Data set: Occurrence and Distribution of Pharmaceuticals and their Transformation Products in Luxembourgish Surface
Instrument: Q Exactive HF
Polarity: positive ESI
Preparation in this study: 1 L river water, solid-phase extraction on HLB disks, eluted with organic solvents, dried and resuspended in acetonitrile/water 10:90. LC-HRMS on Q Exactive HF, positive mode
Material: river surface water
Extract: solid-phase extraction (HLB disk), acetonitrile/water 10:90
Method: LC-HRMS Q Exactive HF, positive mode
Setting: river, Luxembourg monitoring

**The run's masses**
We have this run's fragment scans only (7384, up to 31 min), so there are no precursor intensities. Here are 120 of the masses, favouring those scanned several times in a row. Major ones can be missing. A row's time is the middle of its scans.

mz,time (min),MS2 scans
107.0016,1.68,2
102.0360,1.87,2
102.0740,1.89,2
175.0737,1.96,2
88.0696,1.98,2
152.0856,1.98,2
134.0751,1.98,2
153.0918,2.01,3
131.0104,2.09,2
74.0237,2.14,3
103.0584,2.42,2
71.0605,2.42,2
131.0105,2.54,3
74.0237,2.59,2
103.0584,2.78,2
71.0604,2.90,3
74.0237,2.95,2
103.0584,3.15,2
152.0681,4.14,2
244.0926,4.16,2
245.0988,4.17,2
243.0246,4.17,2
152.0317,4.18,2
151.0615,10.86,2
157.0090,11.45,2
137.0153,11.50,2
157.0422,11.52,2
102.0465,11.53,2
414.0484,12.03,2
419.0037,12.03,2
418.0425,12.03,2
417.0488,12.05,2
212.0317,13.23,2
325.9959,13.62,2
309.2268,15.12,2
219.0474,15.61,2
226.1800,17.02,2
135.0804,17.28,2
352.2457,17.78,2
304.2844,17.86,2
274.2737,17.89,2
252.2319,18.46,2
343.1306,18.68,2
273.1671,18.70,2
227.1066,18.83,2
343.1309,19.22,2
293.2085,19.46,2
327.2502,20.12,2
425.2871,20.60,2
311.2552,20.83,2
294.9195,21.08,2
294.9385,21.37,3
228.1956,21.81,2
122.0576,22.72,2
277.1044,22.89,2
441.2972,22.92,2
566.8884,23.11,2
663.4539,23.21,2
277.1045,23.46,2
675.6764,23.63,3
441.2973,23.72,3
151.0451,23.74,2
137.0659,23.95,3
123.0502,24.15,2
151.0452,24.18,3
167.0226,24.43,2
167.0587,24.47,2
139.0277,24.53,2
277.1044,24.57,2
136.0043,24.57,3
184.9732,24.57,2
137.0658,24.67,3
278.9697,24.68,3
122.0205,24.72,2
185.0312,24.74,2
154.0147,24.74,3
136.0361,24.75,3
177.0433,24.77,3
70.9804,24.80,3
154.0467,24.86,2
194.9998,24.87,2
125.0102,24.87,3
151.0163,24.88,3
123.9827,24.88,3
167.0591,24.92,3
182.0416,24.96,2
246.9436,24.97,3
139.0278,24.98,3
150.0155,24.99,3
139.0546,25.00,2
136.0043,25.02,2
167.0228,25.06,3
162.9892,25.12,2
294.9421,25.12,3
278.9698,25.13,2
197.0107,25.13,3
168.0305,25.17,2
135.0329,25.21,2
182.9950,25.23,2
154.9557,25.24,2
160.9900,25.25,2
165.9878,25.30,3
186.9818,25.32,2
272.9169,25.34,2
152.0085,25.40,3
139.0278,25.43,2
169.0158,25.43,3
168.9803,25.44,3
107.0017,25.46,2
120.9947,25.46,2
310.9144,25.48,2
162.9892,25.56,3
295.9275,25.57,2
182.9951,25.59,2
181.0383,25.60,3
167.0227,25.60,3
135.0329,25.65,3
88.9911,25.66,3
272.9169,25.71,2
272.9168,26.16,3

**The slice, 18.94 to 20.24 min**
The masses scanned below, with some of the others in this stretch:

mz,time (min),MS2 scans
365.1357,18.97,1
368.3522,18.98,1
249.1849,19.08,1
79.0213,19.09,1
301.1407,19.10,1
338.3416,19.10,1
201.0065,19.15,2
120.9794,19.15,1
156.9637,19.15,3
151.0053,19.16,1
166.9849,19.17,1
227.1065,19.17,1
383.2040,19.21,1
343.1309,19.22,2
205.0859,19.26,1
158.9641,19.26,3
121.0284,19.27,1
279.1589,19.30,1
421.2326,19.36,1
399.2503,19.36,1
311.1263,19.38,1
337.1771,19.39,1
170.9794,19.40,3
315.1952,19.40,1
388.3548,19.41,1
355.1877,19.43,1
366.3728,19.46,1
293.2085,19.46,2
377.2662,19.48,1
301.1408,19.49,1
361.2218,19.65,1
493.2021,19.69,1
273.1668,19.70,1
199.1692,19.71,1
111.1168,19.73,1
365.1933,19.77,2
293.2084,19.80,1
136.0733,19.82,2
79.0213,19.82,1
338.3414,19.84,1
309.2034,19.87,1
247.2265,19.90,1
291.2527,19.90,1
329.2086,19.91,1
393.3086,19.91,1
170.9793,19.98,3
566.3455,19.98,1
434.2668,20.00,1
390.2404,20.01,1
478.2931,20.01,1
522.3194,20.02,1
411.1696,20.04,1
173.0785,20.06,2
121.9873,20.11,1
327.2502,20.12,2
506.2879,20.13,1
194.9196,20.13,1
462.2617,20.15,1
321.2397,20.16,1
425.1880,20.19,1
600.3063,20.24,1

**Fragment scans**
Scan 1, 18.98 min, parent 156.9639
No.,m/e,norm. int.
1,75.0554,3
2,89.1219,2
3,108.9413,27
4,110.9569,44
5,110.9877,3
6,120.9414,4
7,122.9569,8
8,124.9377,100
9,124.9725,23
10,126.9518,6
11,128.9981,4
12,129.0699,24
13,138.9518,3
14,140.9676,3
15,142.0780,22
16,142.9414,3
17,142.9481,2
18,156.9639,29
Likely inorganic or metal-containing ion. Estimated probability 0.80.

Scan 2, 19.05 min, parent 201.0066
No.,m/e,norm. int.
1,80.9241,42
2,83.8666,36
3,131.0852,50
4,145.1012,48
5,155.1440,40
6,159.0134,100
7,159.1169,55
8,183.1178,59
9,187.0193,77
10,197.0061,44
Ion formula probably C7H6ClN2O3+.

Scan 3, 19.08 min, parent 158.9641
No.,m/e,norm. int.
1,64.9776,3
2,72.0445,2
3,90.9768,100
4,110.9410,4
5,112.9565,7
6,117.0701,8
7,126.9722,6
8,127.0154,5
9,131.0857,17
Likely salt cluster ion. Estimated probability 0.80.

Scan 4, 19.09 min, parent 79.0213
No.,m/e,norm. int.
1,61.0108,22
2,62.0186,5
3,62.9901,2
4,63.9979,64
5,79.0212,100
C2H6OS, seen as [M+H]+; assigned to Dimethyl sulfoxide, C[S+](C)[O-]. Estimated probability 0.90.
Fragment ions:
- 79.0212: precursor
- 61.0108: C2H5S+ (loss of H2O)
Candidates for C2H6OS [M+H]+, with the chance of each:
- 0.90 Dimethyl sulfoxide, C[S+](C)[O-]
- 0.10 not listed

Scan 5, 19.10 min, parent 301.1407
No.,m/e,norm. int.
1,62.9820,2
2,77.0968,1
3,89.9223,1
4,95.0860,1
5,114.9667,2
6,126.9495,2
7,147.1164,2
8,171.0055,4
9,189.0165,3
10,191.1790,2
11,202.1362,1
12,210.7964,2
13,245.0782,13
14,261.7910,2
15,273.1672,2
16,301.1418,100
Likely formula C16H22O4 ([M+Na]+, ion C16H22NaO4+). Estimated probability 0.86.
Fragment ions:
- 301.1418: precursor
- 245.0782: C12H14NaO4+ (loss of C4H8)
- 202.1362: C14H18O+•
- 189.0165: C8H6NaO4+
- 147.1164: C11H15+
- 95.0860: C7H11+
Candidates for C16H22O4 [M+Na]+, with the chance of each:
- 0.39 Dibutyl phthalate, CCCCOC(=O)c1ccccc1C(=O)OCCCC
- 0.18 Di-tert-butyl phthalate, CC(C)(C)OC(=O)c1ccccc1C(=O)OC(C)(C)C
- 0.16 Diisobutyl phthalate, CC(C)COC(=O)c1ccccc1C(=O)OCC(C)C
- 0.27 not listed

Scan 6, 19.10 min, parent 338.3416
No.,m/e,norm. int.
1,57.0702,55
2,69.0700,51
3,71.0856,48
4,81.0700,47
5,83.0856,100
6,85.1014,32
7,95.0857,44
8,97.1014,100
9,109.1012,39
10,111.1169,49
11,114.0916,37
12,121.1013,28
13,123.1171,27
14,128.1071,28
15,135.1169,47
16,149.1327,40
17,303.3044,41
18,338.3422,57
Likely formula C22H43NO ([M+H]+, ion C22H44NO+). Estimated probability 0.95. Likely class: Fatty Acyls.
Fragment ions:
- 338.3422: precursor
- 303.3044: C22H39+ (loss of H2O + NH3)
- 149.1327: C11H17+
- 135.1169: C10H15+
- 128.1071: C7H14NO+
- 123.1171: C9H15+
- 121.1013: C9H13+
- 114.0916: C6H12NO+
- 111.1169: C8H15+
- 109.1012: C8H13+
- 97.1014: C7H13+
- 95.0857: C7H11+
- 85.1014: C6H13+
- 83.0856: C6H11+
- 81.0700: C6H9+
- 71.0856: C5H11+
- 69.0700: C5H9+
- 57.0702: C4H9+

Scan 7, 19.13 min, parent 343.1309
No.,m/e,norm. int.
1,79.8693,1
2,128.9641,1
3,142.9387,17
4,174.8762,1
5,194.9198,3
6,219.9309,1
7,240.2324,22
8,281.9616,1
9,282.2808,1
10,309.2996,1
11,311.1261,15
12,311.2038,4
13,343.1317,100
Ion formula probably C21H20NaO3+. Another ion of the same compound would help confirm this.

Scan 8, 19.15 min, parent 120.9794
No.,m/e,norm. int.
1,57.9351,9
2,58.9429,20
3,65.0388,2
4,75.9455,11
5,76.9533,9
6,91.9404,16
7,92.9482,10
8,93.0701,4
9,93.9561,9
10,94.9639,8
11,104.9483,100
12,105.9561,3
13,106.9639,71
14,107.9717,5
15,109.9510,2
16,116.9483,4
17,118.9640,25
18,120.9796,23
Likely inorganic or metal-containing ion. Estimated probability 0.80.

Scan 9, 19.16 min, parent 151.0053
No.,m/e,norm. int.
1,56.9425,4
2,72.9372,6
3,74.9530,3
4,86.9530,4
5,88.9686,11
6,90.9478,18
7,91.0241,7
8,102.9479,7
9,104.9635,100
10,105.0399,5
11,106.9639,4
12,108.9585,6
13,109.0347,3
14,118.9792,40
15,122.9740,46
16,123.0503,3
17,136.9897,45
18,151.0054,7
Probably not a sample metabolite as such: iron adduct ion, FeC3H11O3+. Estimated probability 0.97.

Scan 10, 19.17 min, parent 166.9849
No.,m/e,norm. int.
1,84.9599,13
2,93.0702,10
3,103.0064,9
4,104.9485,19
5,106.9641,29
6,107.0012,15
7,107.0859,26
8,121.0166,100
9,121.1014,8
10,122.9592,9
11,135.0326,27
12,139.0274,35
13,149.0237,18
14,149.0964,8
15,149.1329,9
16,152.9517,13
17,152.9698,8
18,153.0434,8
Likely inorganic or metal-containing ion. This scan alone may not settle the call. Estimated probability 0.78.

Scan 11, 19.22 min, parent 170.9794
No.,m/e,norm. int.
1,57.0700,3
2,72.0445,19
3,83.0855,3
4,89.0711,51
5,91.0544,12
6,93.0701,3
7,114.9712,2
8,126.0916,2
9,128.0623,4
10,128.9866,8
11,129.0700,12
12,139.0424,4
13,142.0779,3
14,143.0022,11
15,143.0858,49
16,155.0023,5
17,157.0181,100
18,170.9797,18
Unassigned.

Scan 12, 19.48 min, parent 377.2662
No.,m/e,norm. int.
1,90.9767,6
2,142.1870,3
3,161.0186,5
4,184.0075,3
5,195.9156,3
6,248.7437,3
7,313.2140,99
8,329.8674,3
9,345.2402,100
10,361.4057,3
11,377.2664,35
Mass differences fit CH4O to 345.2402. Ranked ion formulas (unconfirmed): C21H38NaO4+ 0.08.

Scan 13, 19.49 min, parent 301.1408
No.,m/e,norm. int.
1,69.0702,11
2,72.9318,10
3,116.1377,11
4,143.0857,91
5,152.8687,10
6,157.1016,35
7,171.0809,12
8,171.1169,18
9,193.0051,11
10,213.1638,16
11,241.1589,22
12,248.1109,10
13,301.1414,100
Likely formula C16H22O4 ([M+Na]+, ion C16H22NaO4+). Another ion of the same compound would help confirm this. Estimated probability 0.90.
Fragment ions:
- 301.1414: precursor
- 171.1169: C13H15+
- 171.0809: C12H11O+
- 157.1016: C12H13+
- 143.0857: C11H11+
- 69.0702: C5H9+

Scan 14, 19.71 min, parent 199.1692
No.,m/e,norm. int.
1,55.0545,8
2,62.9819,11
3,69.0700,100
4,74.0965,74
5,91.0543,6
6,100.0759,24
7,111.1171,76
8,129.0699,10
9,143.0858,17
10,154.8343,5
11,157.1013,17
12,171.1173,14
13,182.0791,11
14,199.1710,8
The ion is C12H23O2+. Estimated probability 0.98.
Fragment ions:
- 199.1710: precursor
- 111.1171: C8H15+ (loss of C4H8O2)
- 91.0543: C7H7+
- 69.0700: C5H9+
- 55.0545: C4H7+
Candidates, with the chance of each:
- 0.12 CC(C)C(=O)OCC(C)(C)C(O)C(C)C as [M+H-H2O]+
- 0.03 [(E)-6-methylhept-4-enyl] 2-methylpropanoate, CC(C)C=CCCCOC(=O)C(C)C as [M+H]+
- 0.85 not listed

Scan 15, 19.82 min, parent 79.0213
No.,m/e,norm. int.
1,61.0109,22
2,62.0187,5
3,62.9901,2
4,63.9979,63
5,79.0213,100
C2H6OS, seen as [M+H]+; assigned to Dimethyl sulfoxide, C[S+](C)[O-]. Estimated probability 0.90.
Fragment ions:
- 79.0213: precursor
- 61.0109: C2H5S+ (loss of H2O)
Candidates for C2H6OS [M+H]+, with the chance of each:
- 0.90 Dimethyl sulfoxide, C[S+](C)[O-]
- 0.10 not listed

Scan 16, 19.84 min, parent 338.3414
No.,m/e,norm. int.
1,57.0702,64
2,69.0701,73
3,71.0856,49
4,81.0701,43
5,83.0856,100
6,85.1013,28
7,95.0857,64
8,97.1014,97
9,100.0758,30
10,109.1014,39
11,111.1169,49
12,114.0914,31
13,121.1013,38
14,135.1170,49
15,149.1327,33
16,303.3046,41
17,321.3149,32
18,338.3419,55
Likely formula C22H43NO ([M+H]+, ion C22H44NO+). Estimated probability 0.95. Likely class: Fatty Acyls.
Fragment ions:
- 338.3419: precursor
- 321.3149: C22H41O+ (loss of NH3)
- 303.3046: C22H39+ (loss of H2O + NH3)
- 149.1327: C11H17+
- 135.1170: C10H15+
- 121.1013: C9H13+
- 114.0914: C6H12NO+
- 111.1169: C8H15+
- 109.1014: C8H13+
- 100.0758: C5H10NO+
- 97.1014: C7H13+
- 95.0857: C7H11+
- 85.1013: C6H13+
- 83.0856: C6H11+
- 81.0701: C6H9+
- 71.0856: C5H11+
- 69.0701: C5H9+
- 57.0702: C4H9+

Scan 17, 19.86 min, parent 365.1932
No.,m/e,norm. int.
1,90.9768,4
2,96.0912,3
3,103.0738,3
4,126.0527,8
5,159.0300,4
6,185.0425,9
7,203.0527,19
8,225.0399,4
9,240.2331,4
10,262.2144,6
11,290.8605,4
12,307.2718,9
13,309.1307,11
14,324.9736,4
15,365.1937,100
Ion formula probably C18H30NaO6+. This scan alone may not settle the call.

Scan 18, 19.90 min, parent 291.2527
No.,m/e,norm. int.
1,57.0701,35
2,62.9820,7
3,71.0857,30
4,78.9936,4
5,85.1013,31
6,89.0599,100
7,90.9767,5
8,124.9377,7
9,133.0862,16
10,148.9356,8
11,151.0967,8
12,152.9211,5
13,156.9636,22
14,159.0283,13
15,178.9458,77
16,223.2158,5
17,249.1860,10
Likely formula C16H34O4 ([M+H]+, ion C16H35O4+). Estimated probability 0.99. Likely class: Organooxygen compounds.
Fragment ions:
- 151.0967: C6H15O4+
- 85.1013: C6H13+
- 71.0857: C5H11+
- 57.0701: C4H9+
Candidates for C16H34O4 [M+H]+, with the chance of each:
- 0.43 2-[2-(2-decoxyethoxy)ethoxy]ethanol, CCCCCCCCCCOCCOCCOCCO
- 0.57 not listed

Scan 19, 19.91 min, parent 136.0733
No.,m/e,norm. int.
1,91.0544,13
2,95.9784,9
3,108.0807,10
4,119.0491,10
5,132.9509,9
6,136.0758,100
Ion formula probably C6H11NNaO+. Another ion of the same compound would help confirm this.

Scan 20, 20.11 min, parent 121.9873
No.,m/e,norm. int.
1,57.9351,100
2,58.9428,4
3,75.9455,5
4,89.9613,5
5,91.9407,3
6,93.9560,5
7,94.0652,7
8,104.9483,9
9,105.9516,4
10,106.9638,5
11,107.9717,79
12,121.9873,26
Likely inorganic or metal-containing ion. Estimated probability 0.80.

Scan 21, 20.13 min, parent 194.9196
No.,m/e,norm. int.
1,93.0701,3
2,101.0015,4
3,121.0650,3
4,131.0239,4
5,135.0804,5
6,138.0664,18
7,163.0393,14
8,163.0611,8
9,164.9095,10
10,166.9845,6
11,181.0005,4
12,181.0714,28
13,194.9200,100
Mass differences fit CH2O to 164.9095.

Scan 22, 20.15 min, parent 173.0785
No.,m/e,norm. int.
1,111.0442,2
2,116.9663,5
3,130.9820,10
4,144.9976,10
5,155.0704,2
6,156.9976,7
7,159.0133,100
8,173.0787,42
Ion formula probably C6H14NaO4+. Another ion of the same compound would help confirm this. Much of the strong signal is not assigned to this ion.

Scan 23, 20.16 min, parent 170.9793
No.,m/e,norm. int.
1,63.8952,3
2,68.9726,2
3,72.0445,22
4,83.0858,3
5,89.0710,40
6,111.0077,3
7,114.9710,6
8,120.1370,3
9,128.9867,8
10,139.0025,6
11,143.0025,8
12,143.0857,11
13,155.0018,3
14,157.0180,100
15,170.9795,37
Not annotated.

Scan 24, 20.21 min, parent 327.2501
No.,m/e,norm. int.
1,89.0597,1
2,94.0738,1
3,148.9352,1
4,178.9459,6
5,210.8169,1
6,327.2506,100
The ion is C17H36NaO4+. Another ion of the same compound would help confirm this.

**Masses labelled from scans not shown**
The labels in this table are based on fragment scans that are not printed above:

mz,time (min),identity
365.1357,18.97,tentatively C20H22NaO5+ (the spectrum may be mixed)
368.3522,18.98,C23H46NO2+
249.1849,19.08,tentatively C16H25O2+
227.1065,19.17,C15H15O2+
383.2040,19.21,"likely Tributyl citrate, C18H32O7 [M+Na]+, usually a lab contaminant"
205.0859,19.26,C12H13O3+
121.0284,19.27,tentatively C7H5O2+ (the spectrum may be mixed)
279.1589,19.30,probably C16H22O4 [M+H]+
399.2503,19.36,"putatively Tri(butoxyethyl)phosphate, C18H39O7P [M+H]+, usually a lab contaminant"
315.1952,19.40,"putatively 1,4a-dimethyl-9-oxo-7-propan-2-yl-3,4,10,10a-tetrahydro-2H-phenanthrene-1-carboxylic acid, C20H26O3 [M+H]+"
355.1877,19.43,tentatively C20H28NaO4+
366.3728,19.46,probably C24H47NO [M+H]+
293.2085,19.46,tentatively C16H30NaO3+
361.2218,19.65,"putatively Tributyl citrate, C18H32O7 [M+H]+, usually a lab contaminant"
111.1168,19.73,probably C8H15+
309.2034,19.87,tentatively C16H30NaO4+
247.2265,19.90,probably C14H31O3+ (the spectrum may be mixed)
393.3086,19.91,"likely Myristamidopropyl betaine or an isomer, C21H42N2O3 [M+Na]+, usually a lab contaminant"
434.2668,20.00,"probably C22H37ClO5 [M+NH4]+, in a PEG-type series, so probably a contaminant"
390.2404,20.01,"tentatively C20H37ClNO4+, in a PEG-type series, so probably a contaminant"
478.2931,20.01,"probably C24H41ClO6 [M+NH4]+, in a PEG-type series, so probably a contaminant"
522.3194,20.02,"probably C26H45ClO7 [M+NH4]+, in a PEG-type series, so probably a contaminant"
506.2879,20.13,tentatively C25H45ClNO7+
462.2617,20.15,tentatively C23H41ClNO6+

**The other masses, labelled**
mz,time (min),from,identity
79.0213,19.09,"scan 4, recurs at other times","Dimethyl sulfoxide, C2H6OS [M+H]+, usually a lab contaminant (perhaps background, or a peak's tail)"
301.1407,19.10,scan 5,probably C16H22O4 [M+Na]+
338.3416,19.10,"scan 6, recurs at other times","probably C22H43NO [M+H]+ (perhaps background, or a peak's tail)"
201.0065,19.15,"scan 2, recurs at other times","tentatively C7H6ClN2O3+ (perhaps background, or a peak's tail)"
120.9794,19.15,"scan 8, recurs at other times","probably an inorganic or metal-containing ion (perhaps background, or a peak's tail)"
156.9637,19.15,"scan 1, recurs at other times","probably an inorganic or metal-containing ion (perhaps background, or a peak's tail)"
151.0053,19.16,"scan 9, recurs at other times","probably an iron adduct ion (perhaps background, or a peak's tail)"
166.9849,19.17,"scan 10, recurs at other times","probably an inorganic or metal-containing ion (perhaps background, or a peak's tail)"
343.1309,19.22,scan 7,tentatively C21H20NaO3+
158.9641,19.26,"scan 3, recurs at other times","probably a salt cluster ion (perhaps background, or a peak's tail)"
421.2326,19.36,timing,"probably [M+Na]+ of the molecule that gives 399.2503 (putatively Tri(butoxyethyl)phosphate), usually a lab contaminant"
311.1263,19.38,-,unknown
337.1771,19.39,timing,probably [M+Na]+ of the molecule that gives 315.1952 (C20H26O3)
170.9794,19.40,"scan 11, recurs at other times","unknown (perhaps background, or a peak's tail)"
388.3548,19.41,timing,probably [M+Na]+ of the molecule that gives 366.3728 (C24H47NO)
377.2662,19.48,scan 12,unknown
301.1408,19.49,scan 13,probably C16H22O4 [M+Na]+
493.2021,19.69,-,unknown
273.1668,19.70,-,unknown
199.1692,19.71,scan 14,C12H23O2+
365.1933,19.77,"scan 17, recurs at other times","tentatively C18H30NaO6+ (perhaps background, or a peak's tail)"
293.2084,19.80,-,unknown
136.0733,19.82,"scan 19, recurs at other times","tentatively C6H11NNaO+ (perhaps background, or a peak's tail)"
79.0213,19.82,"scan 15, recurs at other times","Dimethyl sulfoxide, C2H6OS [M+H]+, usually a lab contaminant (perhaps background, or a peak's tail)"
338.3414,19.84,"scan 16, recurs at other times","probably C22H43NO [M+H]+ (perhaps background, or a peak's tail)"
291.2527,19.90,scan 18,probably C16H34O4 [M+H]+
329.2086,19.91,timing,probably [M+K]+ of the molecule that gives 291.2527 (C16H34O4)
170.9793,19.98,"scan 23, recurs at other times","unknown (perhaps background, or a peak's tail)"
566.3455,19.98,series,"probably a PEG-type polymer or detergent, one of a series 44.026 Da apart in neutral mass"
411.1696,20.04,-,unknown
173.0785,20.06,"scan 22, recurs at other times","tentatively C6H14NaO4+ (the spectrum may be mixed) (perhaps background, or a peak's tail)"
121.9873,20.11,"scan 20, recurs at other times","probably an inorganic or metal-containing ion (perhaps background, or a peak's tail)"
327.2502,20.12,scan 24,probably C17H36NaO4+
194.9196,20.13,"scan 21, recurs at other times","unknown (perhaps background, or a peak's tail)"
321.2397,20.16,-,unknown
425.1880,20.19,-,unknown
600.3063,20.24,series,"probably a PEG-type polymer or detergent, one of a series 44.026 Da apart in neutral mass"

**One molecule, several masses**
- At 19.36 min, 2 masses probably come from one molecule, putatively Tri(butoxyethyl)phosphate (C18H39O7P), usually a lab contaminant: 399.2503 [M+H]+ and 421.2326 [M+Na]+.
- At 19.40 min, 2 masses probably come from one molecule, putatively 1,4a-dimethyl-9-oxo-7-propan-2-yl-3,4,10,10a-tetrahydro-2H-phenanthrene-1-carboxylic acid (C20H26O3): 315.1952 [M+H]+ and 337.1771 [M+Na]+.
- At 19.46 min, 2 masses probably come from one molecule, C24H47NO: 366.3728 [M+H]+ and 388.3548 [M+Na]+.
- At 19.90 min, 2 masses probably come from one molecule, C16H34O4: 291.2527 [M+H]+ and 329.2086 [M+K]+.